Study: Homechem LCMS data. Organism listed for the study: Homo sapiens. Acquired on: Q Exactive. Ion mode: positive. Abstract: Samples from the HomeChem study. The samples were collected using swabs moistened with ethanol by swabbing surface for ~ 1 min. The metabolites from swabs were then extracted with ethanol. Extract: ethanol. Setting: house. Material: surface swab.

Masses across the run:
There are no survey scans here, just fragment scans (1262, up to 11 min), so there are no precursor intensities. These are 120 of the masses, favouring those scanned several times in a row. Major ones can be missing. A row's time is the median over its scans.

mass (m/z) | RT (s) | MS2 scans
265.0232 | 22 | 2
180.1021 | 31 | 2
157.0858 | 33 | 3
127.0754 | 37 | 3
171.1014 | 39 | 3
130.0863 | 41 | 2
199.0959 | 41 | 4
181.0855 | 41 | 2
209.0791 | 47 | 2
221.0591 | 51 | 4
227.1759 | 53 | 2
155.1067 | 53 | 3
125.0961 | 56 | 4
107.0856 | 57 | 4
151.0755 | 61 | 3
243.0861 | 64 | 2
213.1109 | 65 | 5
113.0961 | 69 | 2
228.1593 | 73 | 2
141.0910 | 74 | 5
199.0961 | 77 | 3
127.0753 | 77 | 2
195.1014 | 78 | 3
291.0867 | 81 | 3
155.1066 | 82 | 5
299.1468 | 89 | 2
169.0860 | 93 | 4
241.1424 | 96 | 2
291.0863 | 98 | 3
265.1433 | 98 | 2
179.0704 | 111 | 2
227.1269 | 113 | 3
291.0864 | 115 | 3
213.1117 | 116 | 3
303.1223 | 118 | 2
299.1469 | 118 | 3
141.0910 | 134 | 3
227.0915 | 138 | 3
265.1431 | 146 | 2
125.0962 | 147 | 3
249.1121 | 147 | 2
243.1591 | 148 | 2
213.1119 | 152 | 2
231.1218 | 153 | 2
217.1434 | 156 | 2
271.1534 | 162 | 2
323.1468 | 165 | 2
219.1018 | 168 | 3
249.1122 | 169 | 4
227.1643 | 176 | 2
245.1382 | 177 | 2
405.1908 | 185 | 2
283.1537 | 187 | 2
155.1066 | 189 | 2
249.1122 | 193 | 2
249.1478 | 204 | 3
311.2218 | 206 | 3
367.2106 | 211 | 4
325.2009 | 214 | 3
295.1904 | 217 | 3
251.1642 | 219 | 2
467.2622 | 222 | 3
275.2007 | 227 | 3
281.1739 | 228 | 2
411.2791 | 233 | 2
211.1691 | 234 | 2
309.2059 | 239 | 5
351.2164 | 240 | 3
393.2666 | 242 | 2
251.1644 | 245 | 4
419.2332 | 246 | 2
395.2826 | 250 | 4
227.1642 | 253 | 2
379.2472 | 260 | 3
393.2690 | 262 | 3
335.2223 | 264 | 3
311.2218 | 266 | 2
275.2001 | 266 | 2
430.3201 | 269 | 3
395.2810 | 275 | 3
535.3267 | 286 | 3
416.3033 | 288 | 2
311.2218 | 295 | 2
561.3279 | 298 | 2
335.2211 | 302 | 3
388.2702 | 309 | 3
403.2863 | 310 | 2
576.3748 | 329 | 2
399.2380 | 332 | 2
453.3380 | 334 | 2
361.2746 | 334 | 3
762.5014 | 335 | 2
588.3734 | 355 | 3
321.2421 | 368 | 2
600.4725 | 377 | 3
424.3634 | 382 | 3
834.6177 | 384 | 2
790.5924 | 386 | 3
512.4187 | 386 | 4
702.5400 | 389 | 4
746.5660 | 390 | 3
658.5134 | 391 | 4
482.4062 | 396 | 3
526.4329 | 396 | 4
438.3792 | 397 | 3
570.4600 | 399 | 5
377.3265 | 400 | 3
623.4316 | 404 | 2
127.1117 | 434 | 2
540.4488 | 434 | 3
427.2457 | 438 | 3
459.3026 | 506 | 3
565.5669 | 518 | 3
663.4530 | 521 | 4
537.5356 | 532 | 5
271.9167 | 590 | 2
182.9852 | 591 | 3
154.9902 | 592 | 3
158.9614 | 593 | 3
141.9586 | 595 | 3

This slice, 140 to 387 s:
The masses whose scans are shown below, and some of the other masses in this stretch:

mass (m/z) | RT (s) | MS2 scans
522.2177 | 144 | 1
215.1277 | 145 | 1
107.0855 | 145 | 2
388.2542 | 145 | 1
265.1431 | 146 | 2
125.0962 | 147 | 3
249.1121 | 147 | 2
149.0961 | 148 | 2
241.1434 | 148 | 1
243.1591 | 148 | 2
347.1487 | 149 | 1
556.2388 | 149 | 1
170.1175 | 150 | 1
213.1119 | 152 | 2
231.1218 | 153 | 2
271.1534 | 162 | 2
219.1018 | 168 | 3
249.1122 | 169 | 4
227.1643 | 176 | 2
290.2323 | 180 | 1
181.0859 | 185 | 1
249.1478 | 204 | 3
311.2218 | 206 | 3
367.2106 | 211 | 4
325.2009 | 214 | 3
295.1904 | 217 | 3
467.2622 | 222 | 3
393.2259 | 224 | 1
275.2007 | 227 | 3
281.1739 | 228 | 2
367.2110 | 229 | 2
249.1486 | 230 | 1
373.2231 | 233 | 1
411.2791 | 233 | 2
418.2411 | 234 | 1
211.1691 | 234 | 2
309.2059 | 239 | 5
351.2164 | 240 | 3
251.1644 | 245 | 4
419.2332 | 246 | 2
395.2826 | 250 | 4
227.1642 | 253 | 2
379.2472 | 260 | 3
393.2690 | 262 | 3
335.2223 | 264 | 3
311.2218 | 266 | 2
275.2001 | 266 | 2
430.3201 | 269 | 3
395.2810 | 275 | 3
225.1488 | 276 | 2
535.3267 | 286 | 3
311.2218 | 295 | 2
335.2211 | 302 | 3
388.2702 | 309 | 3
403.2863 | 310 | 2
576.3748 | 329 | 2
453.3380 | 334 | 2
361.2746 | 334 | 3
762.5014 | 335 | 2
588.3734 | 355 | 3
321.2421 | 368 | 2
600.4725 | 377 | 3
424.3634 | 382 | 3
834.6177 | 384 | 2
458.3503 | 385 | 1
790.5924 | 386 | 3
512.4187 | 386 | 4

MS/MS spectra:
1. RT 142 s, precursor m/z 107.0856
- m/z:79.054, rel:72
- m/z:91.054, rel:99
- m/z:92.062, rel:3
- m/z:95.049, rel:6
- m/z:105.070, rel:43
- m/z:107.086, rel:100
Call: Ion formula C8H11+; adduct and structure open. Estimated probability 1.00.
Annotated peaks:
79.054 C6H7+ loss of C2H4
91.054 C7H7+ loss of CH4
107.086 C8H11+ precursor
Chance of each structure for C8H12O [M+H-H2O]+:
2,5-dimethylcyclohexa-2,4-dien-1-ol, CC1=CC=C(C)C(O)C1 (7%)
1,5-dimethylcyclohexa-2,4-dien-1-ol, CC1=CC=CC(C)(O)C1 (6%)
1,4-dimethylcyclohexa-2,4-dien-1-ol, CC1=CCC(C)(O)C=C1 (5%)
not listed (82%)

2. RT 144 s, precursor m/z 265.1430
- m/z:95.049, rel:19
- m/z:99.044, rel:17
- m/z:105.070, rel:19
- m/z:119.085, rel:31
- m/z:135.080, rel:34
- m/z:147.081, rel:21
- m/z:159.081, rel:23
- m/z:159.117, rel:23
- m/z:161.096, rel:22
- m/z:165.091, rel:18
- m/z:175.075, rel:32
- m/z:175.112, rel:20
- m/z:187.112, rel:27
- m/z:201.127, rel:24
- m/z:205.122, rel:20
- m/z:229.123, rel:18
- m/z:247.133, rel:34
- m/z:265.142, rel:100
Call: Ion formula C15H21O4+; adduct and structure open. Estimated probability 1.00.
Annotated peaks:
95.049 C6H7O+ loss of C9H14O3
99.044 C5H7O2+ loss of C10H14O2
105.070 C8H9+ loss of C7H12O4
119.085 C9H11+ loss of C6H10O4
135.080 C9H11O+ loss of C6H10O3
147.081 C10H11O+ loss of C5H10O3
159.081 C11H11O+ loss of C4H10O3
159.117 C12H15+ loss of C3H6O4
161.096 C11H13O+ loss of C4H8O3
165.091 C10H13O2+ loss of C5H8O2
175.075 C11H11O2+ loss of C4H10O2
175.112 C12H15O+ loss of C3H6O3
187.112 C13H15O+ loss of C2H6O3
201.127 C14H17O+ loss of CH2O2 + H2O
205.122 C13H17O2+ loss of C2H4O2
247.133 C15H19O3+ loss of H2O
265.142 C15H21O4+ precursor

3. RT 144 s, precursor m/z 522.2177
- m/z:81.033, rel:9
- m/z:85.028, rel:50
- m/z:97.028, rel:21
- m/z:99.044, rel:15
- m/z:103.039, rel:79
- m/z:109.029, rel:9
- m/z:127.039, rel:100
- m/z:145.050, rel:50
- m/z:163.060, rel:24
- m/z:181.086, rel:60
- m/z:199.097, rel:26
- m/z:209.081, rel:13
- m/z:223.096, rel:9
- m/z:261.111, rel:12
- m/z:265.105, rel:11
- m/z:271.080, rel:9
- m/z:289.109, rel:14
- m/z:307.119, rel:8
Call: C22H36NO13+; most likely C22H32O13 as [M+NH4]+. No structure assigned. Estimated probability 0.99.
Annotated peaks:
81.033 C5H5O+
85.028 C4H5O2+
97.028 C5H5O2+
99.044 C5H7O2+
103.039 C4H7O3+
109.029 C6H5O2+
127.039 C6H7O3+
145.050 C6H9O4+
163.060 C6H11O5+
181.086 C10H13O3+
199.097 C10H15O4+
209.081 C11H13O4+
223.096 C12H15O4+
271.080 C12H15O7+

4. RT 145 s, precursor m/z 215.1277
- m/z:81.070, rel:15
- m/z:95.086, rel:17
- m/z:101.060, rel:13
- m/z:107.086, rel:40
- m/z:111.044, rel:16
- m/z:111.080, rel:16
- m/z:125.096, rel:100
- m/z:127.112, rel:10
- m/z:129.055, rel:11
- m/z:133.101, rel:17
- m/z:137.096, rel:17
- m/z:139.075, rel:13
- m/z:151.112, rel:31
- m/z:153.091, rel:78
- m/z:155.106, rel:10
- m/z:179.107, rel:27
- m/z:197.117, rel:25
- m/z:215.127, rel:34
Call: Ion formula C11H19O4+; adduct and structure open. Estimated probability 1.00.
Annotated peaks:
81.070 C6H9+ loss of C5H10O4
95.086 C7H11+ loss of C4H8O4
101.060 C5H9O2+ loss of C6H10O2
107.086 C8H11+ loss of C3H8O4
111.044 C6H7O2+ loss of C5H12O2
111.080 C7H11O+ loss of C4H8O3
127.112 C8H15O+ loss of C3H4O3
129.055 C6H9O3+ loss of C5H10O
133.101 C10H13+
137.096 C9H13O+ loss of C2H6O3
139.075 C8H11O2+ loss of C3H8O2
151.112 C10H15O+ loss of CH2O2 + H2O
153.091 C9H13O2+ loss of C2H6O2
155.106 C9H15O2+ loss of C2H4O2
179.107 C11H15O2+ loss of 2 H2O
197.117 C11H17O3+ loss of H2O
215.127 C11H19O4+ precursor

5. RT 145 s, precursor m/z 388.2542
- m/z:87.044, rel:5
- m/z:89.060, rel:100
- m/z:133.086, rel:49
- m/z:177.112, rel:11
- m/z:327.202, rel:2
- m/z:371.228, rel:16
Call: Octaethylene glycol, OCCOCCOCCOCCOCCOCCOCCOCCO; C16H34O9, [M+NH4]+. No standard was run. Estimated probability 0.91. Class: Organooxygen compounds.
Annotated peaks:
87.044 C4H7O2+
89.060 C4H9O2+ from *CCOCCO
133.086 C6H13O3+ from *CCOCCOCCO
177.112 C8H17O4+ from *CCOCCOCCOCCO
371.228 C16H35O9+ loss of NH3
Chance of each structure for C16H34O9 [M+NH4]+:
Octaethylene glycol, OCCOCCOCCOCCOCCOCCOCCOCCO (91%)
not listed (9%)

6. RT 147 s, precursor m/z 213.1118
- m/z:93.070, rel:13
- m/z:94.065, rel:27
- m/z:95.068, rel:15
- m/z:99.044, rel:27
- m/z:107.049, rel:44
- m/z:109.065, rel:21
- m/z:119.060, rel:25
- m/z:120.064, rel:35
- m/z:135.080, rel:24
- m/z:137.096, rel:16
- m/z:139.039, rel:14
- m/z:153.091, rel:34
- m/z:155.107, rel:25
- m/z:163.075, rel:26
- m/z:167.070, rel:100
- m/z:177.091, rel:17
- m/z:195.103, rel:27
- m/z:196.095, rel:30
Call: C11H17O4+; most likely C11H16O4 as [M+H]+. No structure assigned. Estimated probability 0.91.
Annotated peaks:
93.070 C7H9+ loss of C4H8O4
99.044 C5H7O2+ loss of C6H10O2
107.049 C7H7O+ loss of C4H10O3
109.065 C7H9O+ loss of C4H8O3
135.080 C9H11O+ loss of C2H6O3
137.096 C9H13O+ loss of C2H4O3
139.039 C7H7O3+ loss of C4H10O
153.091 C9H13O2+ loss of C2H4O2
155.107 C9H15O2+ loss of C2H2O2
163.075 C10H11O2+
167.070 C9H11O3+ loss of C2H6O
177.091 C11H13O2+ loss of 2 H2O

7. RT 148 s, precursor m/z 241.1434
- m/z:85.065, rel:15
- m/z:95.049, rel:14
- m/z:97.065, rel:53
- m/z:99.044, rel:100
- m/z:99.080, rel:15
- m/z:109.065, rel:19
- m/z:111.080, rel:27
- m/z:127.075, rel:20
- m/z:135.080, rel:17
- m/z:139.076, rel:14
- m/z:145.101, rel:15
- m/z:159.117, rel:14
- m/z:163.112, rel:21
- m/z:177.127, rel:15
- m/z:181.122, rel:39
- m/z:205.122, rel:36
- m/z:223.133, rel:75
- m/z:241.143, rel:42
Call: Ion formula C13H21O4+; adduct and structure open. Estimated probability 0.99.
Annotated peaks:
85.065 C5H9O+ loss of C8H12O3
95.049 C6H7O+ loss of C7H14O3
97.065 C6H9O+ loss of C7H12O3
99.044 C5H7O2+ loss of C8H14O2
99.080 C6H11O+ loss of C7H10O3
109.065 C7H9O+ loss of C6H12O3
111.080 C7H11O+ loss of C6H10O3
127.075 C7H11O2+ loss of C6H10O2
135.080 C9H11O+ loss of C4H10O3
139.076 C8H11O2+ loss of C5H10O2
145.101 C11H13+
159.117 C12H15+
163.112 C11H15O+ loss of C2H6O3
177.127 C12H17O+ loss of CH2O2 + H2O
181.122 C11H17O2+ loss of C2H4O2
205.122 C13H17O2+ loss of 2 H2O
223.133 C13H19O3+ loss of H2O
241.143 C13H21O4+ precursor
Chance of each structure for C13H20O4 [M+H]+:
tridecane-2,5,8,11-tetrone, CCC(=O)CCC(=O)CCC(=O)CCC(C)=O (10%)
tridecane-2,5,8,12-tetrone, CC(=O)CCCC(=O)CCC(=O)CCC(C)=O (6%)
tridecane-2,5,9,12-tetrone, CC(=O)CCC(=O)CCCC(=O)CCC(C)=O (6%)
not listed (78%)

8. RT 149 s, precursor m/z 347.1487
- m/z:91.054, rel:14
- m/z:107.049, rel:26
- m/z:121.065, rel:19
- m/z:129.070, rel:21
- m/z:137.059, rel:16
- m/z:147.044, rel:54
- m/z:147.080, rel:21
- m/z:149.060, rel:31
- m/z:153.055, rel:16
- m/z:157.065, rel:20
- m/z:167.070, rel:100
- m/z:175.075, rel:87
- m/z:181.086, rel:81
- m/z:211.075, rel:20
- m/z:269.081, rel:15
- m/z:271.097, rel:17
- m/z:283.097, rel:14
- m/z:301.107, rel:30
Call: Ion formula C19H23O6+; adduct and structure open. Estimated probability 1.00.
Annotated peaks:
91.054 C7H7+
107.049 C7H7O+
121.065 C8H9O+
129.070 C10H9+
137.059 C8H9O2+
147.044 C9H7O2+
147.080 C10H11O+
149.060 C9H9O2+ loss of C10H14O4
153.055 C8H9O3+ loss of C11H14O3
157.065 C11H9O+ loss of C8H14O5
167.070 C9H11O3+ loss of C10H12O3
175.075 C11H11O2+ loss of C8H12O4
181.086 C10H13O3+ loss of C9H10O3
211.075 C14H11O2+ loss of C5H12O4
269.081 C16H13O4+
271.097 C16H15O4+ loss of C3H8O2
283.097 C17H15O4+
301.107 C17H17O5+ loss of C2H6O

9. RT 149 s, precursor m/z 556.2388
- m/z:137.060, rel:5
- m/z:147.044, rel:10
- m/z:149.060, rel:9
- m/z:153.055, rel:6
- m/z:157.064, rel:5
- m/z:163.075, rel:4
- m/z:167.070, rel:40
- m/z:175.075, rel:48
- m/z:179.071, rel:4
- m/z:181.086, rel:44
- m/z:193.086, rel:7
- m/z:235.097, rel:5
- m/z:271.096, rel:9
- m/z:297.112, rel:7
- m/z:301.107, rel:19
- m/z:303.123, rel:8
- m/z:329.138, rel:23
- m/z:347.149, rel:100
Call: C26H38NO12+; most likely C26H34O12 as [M+NH4]+. No structure assigned. Estimated probability 0.97.
Annotated peaks:
137.060 C8H9O2+
147.044 C9H7O2+
149.060 C9H9O2+
153.055 C8H9O3+
157.064 C11H9O+
163.075 C10H11O2+
167.070 C9H11O3+
175.075 C11H11O2+
179.071 C10H11O3+
181.086 C10H13O3+
193.086 C11H13O3+
235.097 C13H15O4+
271.096 C16H15O4+
297.112 C18H17O4+
301.107 C17H17O5+
303.123 C17H19O5+
329.138 C19H21O5+
347.149 C19H23O6+

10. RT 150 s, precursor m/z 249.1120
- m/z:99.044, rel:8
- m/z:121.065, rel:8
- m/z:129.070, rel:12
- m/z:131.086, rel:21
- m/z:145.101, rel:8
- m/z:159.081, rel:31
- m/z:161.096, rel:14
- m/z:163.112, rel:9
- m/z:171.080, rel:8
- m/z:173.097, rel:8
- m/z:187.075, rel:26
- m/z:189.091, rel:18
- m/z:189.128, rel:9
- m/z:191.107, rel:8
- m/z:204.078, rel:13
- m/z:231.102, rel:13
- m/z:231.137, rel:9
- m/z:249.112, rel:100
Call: Ion formula C14H17O4+; adduct and structure open. Estimated probability 1.00.
Annotated peaks:
99.044 C5H7O2+ loss of C9H10O2
121.065 C8H9O+ loss of C6H8O3
129.070 C10H9+ loss of C4H8O4
131.086 C10H11+ loss of C4H6O4
145.101 C11H13+ loss of C3H4O4
159.081 C11H11O+ loss of C3H6O3
161.096 C11H13O+ loss of C3H4O3
163.112 C11H15O+ loss of C3H2O3
171.080 C12H11O+ loss of C2H6O3
173.097 C12H13O+ loss of C2H4O3
187.075 C12H11O2+ loss of C2H6O2
189.091 C12H13O2+ loss of C2H4O2
191.107 C12H15O2+ loss of C2H2O2
204.078 C12H12O3+•
231.102 C14H15O3+ loss of H2O
249.112 C14H17O4+ precursor

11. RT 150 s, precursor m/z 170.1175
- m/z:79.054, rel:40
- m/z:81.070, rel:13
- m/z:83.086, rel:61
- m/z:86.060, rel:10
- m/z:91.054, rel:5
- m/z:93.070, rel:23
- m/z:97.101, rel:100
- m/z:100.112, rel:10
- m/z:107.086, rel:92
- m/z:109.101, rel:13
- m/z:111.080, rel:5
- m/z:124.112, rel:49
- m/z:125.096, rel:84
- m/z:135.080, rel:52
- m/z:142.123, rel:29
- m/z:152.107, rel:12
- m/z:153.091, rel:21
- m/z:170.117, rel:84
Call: Ion formula C9H16NO2+; adduct and structure open. Estimated probability 1.00.
Annotated peaks:
79.054 C6H7+ loss of C3H9NO2
81.070 C6H9+ loss of C3H7NO2
83.086 C6H11+ loss of C3H5NO2
86.060 C4H8NO+ loss of C5H8O
91.054 C7H7+
93.070 C7H9+ loss of C2H7NO2
97.101 C7H13+ loss of C2H3NO2
100.112 C6H14N+ loss of C3H2O2
107.086 C8H11+ loss of CH5NO2
109.101 C8H13+ loss of CH3NO2
111.080 C7H11O+ loss of C2H5NO
124.112 C8H14N+ loss of CH2O2
135.080 C9H11O+ loss of H2O + NH3
142.123 C8H16NO+ loss of CO
152.107 C9H14NO+ loss of H2O
153.091 C9H13O2+ loss of NH3
170.117 C9H16NO2+ precursor
Chance of each structure for C9H17NO3 [M+H-H2O]+:
9-amino-9-oxononanoic acid, NC(=O)CCCCCCCC(=O)O (10%)
not listed (90%)

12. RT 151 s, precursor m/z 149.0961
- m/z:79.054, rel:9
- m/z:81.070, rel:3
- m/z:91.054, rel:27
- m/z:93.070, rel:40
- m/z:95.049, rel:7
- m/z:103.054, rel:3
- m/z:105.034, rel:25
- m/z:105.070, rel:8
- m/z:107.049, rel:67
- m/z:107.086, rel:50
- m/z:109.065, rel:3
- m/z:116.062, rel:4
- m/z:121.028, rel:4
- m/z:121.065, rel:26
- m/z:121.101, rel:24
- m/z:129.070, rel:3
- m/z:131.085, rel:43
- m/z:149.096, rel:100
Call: Ion formula C10H13O+; adduct and structure open. Estimated probability 1.00.
Annotated peaks:
79.054 C6H7+ loss of C4H6O
81.070 C6H9+ loss of C4H4O
91.054 C7H7+ loss of C3H6O
93.070 C7H9+ loss of C3H4O
95.049 C6H7O+ loss of C4H6
103.054 C8H7+ loss of C2H6O
105.034 C7H5O+ loss of C3H8
105.070 C8H9+ loss of C2H4O
107.049 C7H7O+ loss of C3H6
107.086 C8H11+ loss of C2H2O
121.065 C8H9O+ loss of C2H4
131.085 C10H11+ loss of H2O
149.096 C10H13O+ precursor

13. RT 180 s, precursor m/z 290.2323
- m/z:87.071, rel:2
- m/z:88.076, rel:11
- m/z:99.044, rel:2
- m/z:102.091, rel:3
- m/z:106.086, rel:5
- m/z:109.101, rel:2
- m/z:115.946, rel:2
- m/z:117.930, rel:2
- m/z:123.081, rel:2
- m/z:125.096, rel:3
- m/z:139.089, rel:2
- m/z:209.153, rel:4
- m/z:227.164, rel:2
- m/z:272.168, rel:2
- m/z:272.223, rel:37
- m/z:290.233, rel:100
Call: Ion formula C15H32NO4+; adduct and structure open. Estimated probability 0.99.
Annotated peaks:
99.044 C5H7O2+
109.101 C8H13+
209.153 C13H21O2+
227.164 C13H23O3+
272.223 C15H30NO3+ loss of H2O
290.233 C15H32NO4+ precursor

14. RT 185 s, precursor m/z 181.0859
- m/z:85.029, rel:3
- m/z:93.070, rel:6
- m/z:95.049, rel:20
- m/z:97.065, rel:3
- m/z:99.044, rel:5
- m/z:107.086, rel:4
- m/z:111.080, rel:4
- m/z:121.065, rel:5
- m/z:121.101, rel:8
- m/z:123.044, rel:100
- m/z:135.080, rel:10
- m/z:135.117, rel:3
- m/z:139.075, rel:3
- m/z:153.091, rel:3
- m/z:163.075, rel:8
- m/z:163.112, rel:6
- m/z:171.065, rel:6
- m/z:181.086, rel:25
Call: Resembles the [M+H]+ spectrum of Vanillin (COc1cc(C=O)ccc1O, m/z 153.0546); the precursor differs by +C2H4. Likely C10H12O3, observed as [M+H]+. The scaffold is a hypothesis.
Annotated peaks:
93.070 C7H9+ loss of C3H4O3
95.049 C6H7O+ loss of C4H6O2
97.065 C6H9O+ loss of C4H4O2
99.044 C5H7O2+ loss of C5H6O
107.086 C8H11+ loss of C2H2O3
111.080 C7H11O+ loss of C3H2O2
123.044 C7H7O2+ loss of C3H6O
135.080 C9H11O+ loss of CH2O2
139.075 C8H11O2+ loss of C2H2O
153.091 C9H13O2+ loss of CO
163.075 C10H11O2+ loss of H2O
181.086 C10H13O3+ precursor

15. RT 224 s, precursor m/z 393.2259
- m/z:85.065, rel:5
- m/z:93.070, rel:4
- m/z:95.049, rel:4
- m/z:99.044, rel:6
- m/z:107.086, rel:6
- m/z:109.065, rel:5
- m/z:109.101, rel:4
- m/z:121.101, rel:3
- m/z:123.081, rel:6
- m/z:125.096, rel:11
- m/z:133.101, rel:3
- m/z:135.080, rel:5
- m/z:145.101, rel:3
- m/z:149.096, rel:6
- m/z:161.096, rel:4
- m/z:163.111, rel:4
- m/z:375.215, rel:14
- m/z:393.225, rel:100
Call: C20H34NaO6+; most likely C20H34O6 as [M+Na]+. No structure assigned. Estimated probability 0.78.
Annotated peaks:
85.065 C5H9O+
93.070 C7H9+
95.049 C6H7O+
99.044 C5H7O2+
107.086 C8H11+
109.065 C7H9O+
109.101 C8H13+
133.101 C10H13+
135.080 C9H11O+
145.101 C11H13+
149.096 C10H13O+
161.096 C11H13O+
163.111 C11H15O+
375.215 C20H32NaO5+ loss of H2O
393.225 C20H34NaO6+ precursor

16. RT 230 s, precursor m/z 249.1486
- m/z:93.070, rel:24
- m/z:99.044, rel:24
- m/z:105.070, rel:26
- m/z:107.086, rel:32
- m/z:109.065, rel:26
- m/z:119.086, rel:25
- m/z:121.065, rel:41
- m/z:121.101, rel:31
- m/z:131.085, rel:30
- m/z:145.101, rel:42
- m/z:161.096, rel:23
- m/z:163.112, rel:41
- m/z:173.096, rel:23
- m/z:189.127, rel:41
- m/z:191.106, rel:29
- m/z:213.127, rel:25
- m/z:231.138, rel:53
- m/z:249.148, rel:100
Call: Ion formula C15H21O3+; adduct and structure open. A better scan would help confirm this. Estimated probability 0.98.
Annotated peaks:
93.070 C7H9+ loss of C8H12O3
99.044 C5H7O2+ loss of C10H14O
105.070 C8H9+ loss of C7H12O3
107.086 C8H11+ loss of C7H10O3
109.065 C7H9O+ loss of C8H12O2
119.086 C9H11+ loss of C6H10O3
121.065 C8H9O+ loss of C7H12O2
131.085 C10H11+ loss of C5H10O3
145.101 C11H13+ loss of C4H8O3
161.096 C11H13O+ loss of C4H8O2
163.112 C11H15O+ loss of C4H6O2
173.096 C12H13O+ loss of C3H8O2
189.127 C13H17O+ loss of C2H4O2
191.106 C12H15O2+ loss of C3H6O
213.127 C15H17O+ loss of 2 H2O
231.138 C15H19O2+ loss of H2O
249.148 C15H21O3+ precursor

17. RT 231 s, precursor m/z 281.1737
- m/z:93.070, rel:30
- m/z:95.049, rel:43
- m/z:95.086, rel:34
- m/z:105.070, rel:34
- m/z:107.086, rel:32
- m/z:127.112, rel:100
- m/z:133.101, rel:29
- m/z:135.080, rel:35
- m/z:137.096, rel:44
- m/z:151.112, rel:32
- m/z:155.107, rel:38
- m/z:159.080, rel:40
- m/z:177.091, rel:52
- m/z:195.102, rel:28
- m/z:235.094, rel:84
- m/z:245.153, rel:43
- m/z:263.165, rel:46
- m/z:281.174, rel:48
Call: Best ion formula, uncertain: C16H25O4+. A better scan would help confirm this. Estimated probability 0.73.
Annotated peaks:
93.070 C7H9+ loss of C9H16O4
95.049 C6H7O+ loss of C10H18O3
95.086 C7H11+ loss of C9H14O4
105.070 C8H9+ loss of C8H16O4
107.086 C8H11+ loss of C8H14O4
127.112 C8H15O+ loss of C8H10O3
133.101 C10H13+ loss of C6H12O4
135.080 C9H11O+ loss of C7H14O3
137.096 C9H13O+ loss of C7H12O3
151.112 C10H15O+ loss of C6H10O3
155.107 C9H15O2+ loss of C7H10O2
177.091 C11H13O2+ loss of C5H12O2
195.102 C11H15O3+ loss of C5H10O
245.153 C16H21O2+ loss of 2 H2O
263.165 C16H23O3+ loss of H2O
281.174 C16H25O4+ precursor
Chance of each structure for C16H24O4 [M+H]+:
C=C1OC2OC3(C)CCC4C(C)CCC(C1C)C24OO3 (14%)
CC(C=CC1(O)C(C)(C)CC(=O)CC1(C)C)=CC(=O)O (3%)
CC1=COC2OC3(C)CCC4C(C)CCC1(C)C24OO3 (3%)
not listed (80%)

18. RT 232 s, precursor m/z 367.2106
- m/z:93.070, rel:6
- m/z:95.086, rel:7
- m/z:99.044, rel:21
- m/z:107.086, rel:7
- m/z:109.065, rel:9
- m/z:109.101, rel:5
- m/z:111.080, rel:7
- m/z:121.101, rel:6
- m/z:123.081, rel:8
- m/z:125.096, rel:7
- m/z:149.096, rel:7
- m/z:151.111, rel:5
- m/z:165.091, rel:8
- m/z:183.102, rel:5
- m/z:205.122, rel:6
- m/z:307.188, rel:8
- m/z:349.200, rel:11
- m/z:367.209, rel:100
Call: Precursor loses H2O to 349.200. By mass alone: 151.111 C10H15O+, 149.096 C10H13O+, 111.080 C7H11O+, 109.101 C8H13+, 109.065 C7H9O+, 107.086 C8H11+, 99.044 C5H7O2+, 95.086 C7H11+, 93.070 C7H9+.

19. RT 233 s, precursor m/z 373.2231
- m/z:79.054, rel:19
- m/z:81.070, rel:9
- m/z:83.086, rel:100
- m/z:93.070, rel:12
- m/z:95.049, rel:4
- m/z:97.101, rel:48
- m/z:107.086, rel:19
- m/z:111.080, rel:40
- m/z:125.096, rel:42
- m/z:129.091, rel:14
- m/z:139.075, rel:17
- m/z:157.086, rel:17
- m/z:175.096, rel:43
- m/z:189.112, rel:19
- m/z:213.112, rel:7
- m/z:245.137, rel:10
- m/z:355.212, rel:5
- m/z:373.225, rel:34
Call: Best ion formula, uncertain: C19H33O7+. A better scan would help confirm this. Estimated probability 0.82.
Annotated peaks:
79.054 C6H7+
81.070 C6H9+
83.086 C6H11+
93.070 C7H9+
95.049 C6H7O+
97.101 C7H13+
107.086 C8H11+
111.080 C7H11O+
129.091 C7H13O2+
139.075 C8H11O2+
157.086 C8H13O3+
175.096 C8H15O4+ loss of C11H18O3
189.112 C9H17O4+ loss of C10H16O3
213.112 C11H17O4+ loss of C8H16O3
355.212 C19H31O6+ loss of H2O
373.225 C19H33O7+ precursor

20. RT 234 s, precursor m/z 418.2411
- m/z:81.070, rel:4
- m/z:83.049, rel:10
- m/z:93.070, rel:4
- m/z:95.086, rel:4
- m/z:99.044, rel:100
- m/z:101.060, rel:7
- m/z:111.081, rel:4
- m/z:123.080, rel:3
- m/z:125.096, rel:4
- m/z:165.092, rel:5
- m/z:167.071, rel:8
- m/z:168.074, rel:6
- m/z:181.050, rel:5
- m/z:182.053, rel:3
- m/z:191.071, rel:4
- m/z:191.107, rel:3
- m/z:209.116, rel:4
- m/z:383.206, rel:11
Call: By mass alone: 167.071 C9H11O3+, 101.060 C5H9O2+, 99.044 C5H7O2+, 83.049 C5H7O+.

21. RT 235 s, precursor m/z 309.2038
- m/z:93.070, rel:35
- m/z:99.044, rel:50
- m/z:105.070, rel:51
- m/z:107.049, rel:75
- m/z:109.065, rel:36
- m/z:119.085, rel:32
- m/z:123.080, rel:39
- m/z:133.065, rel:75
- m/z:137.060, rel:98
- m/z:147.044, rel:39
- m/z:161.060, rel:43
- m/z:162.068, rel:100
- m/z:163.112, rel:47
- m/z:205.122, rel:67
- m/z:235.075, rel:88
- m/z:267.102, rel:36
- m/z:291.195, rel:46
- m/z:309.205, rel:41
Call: Best ion formula, uncertain: C18H29O4+. Estimated probability 0.79.
Annotated peaks:
93.070 C7H9+
99.044 C5H7O2+
105.070 C8H9+
107.049 C7H7O+
109.065 C7H9O+
119.085 C9H11+ loss of C9H18O4
133.065 C9H9O+ loss of C9H20O3
137.060 C8H9O2+ loss of C10H20O2
147.044 C9H7O2+
161.060 C10H9O2+
162.068 C10H10O2+•
163.112 C11H15O+ loss of C7H14O3
205.122 C13H17O2+ loss of C5H12O2
291.195 C18H27O3+ loss of H2O
309.205 C18H29O4+ precursor

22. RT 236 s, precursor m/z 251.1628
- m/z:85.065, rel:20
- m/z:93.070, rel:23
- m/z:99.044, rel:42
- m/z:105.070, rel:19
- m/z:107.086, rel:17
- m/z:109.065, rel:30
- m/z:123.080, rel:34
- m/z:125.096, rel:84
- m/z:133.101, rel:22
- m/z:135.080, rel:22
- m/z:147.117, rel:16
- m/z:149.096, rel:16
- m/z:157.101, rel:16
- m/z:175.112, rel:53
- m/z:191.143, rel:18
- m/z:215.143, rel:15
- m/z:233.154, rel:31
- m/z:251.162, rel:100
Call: By mass alone: 149.096 C10H13O+, 147.117 C11H15+, 135.080 C9H11O+, 133.101 C10H13+, 109.065 C7H9O+, 107.086 C8H11+, 105.070 C8H9+, 99.044 C5H7O2+, 93.070 C7H9+, 85.065 C5H9O+.

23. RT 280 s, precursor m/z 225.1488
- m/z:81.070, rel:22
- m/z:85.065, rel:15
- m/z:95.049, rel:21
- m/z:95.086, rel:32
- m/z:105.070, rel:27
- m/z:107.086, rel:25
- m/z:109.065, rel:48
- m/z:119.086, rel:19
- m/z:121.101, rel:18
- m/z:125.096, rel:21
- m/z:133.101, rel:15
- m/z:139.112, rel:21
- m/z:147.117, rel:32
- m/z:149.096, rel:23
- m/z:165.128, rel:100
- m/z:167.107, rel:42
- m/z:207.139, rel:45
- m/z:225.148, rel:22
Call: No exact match. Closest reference: 3-hydroxy-4-decenoic acid, CCCCCC=CC(O)CC(=O)O ([M+H-H2O]+ 169.1223), shifted by +56.0262 (+C3H4O). Ion formula C13H21O3+. The link is tentative.
Annotated peaks:
81.070 C6H9+ loss of C7H12O3
85.065 C5H9O+ loss of C8H12O2
95.049 C6H7O+ loss of C7H14O2
95.086 C7H11+ loss of C6H10O3
105.070 C8H9+ loss of C5H12O3
107.086 C8H11+ loss of C5H10O3
109.065 C7H9O+ loss of C6H12O2
133.101 C10H13+ loss of C3H8O3
139.112 C9H15O+ loss of C4H6O2
149.096 C10H13O+ loss of C3H8O2
165.128 C11H17O+ loss of C2H4O2
167.107 C10H15O2+ loss of C3H6O
207.139 C13H19O2+ loss of H2O
225.148 C13H21O3+ precursor

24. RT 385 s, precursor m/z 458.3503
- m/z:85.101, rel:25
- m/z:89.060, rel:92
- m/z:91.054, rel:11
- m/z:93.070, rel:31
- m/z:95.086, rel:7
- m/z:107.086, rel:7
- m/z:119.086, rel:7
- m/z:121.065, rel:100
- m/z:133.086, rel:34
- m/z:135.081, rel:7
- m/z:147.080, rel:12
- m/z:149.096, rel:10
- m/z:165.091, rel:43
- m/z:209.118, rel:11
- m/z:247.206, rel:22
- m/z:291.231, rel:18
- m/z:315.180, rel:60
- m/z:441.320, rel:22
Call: C25H48NO6+; most likely C25H44O6 as [M+NH4]+. No structure assigned. Estimated probability 0.95.
Annotated peaks:
85.101 C6H13+
91.054 C7H7+
93.070 C7H9+
95.086 C7H11+
107.086 C8H11+
119.086 C9H11+
121.065 C8H9O+
135.081 C9H11O+
147.080 C10H11O+
149.096 C10H13O+
165.091 C10H13O2+
247.206 C17H27O+
315.180 C16H27O6+ loss of C9H21N
441.320 C25H45O6+ loss of NH3
Chance of each structure for C25H44O6 [M+NH4]+:
CCCCCCC(C)(C)c1ccc(OCCOCCOCCOCCOCCO)cc1 (15%)
CCCCCCCCCc1ccc(OCCOCCOCCOCCOCCO)cc1 (12%)
not listed (73%)

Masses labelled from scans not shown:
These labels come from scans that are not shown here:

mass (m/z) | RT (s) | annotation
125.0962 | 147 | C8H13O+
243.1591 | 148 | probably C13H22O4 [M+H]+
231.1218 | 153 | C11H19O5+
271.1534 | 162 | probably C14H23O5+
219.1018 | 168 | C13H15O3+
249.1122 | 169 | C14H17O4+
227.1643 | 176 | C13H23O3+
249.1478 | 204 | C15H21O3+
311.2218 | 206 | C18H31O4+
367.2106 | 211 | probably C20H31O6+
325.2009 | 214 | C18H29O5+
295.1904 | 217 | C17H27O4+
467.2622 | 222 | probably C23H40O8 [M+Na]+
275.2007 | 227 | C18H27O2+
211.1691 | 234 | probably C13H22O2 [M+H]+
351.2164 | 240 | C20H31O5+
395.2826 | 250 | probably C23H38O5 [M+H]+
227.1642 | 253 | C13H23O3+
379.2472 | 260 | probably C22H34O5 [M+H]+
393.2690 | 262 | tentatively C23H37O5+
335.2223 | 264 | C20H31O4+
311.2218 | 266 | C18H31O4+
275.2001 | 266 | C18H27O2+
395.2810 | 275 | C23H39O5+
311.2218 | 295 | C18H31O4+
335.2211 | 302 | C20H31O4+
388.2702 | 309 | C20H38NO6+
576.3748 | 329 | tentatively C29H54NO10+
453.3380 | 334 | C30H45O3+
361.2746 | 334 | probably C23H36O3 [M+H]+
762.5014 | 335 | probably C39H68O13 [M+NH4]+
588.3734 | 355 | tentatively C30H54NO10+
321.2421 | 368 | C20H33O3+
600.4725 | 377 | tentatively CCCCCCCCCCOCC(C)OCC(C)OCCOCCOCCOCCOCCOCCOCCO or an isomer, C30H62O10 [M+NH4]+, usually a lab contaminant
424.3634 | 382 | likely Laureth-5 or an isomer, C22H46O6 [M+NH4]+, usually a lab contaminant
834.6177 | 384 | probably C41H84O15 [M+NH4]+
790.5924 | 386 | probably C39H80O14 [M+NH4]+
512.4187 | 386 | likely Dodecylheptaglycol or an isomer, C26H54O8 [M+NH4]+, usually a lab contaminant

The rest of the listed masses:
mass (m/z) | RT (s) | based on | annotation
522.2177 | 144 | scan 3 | probably C22H32O13 [M+NH4]+
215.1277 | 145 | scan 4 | C11H19O4+
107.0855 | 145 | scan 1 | C8H11+
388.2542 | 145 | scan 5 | Octaethylene glycol, C16H34O9 [M+NH4]+, usually a lab contaminant
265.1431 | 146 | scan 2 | C15H21O4+
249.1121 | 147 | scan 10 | C14H17O4+
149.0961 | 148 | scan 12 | C10H13O+
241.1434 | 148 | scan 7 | C13H21O4+
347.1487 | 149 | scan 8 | C19H23O6+
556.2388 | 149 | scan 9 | probably C26H34O12 [M+NH4]+
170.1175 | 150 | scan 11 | C9H16NO2+
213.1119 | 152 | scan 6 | probably C11H16O4 [M+H]+
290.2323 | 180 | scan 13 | C15H32NO4+
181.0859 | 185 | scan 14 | probably C10H12O3 [M+H]+
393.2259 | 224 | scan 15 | probably C20H34O6 [M+Na]+
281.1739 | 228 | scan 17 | tentatively C16H25O4+
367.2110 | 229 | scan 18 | unassigned
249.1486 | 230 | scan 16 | probably C15H21O3+
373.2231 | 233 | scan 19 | tentatively C19H33O7+
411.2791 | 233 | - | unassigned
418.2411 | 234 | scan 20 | unassigned
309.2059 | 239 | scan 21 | tentatively C18H29O4+
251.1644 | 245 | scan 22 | unassigned
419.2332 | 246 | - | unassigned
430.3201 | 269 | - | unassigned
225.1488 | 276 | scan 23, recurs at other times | C13H21O3+ (perhaps background, or a peak's tail)
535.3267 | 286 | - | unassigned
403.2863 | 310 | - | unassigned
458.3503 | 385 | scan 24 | probably C25H44O6 [M+NH4]+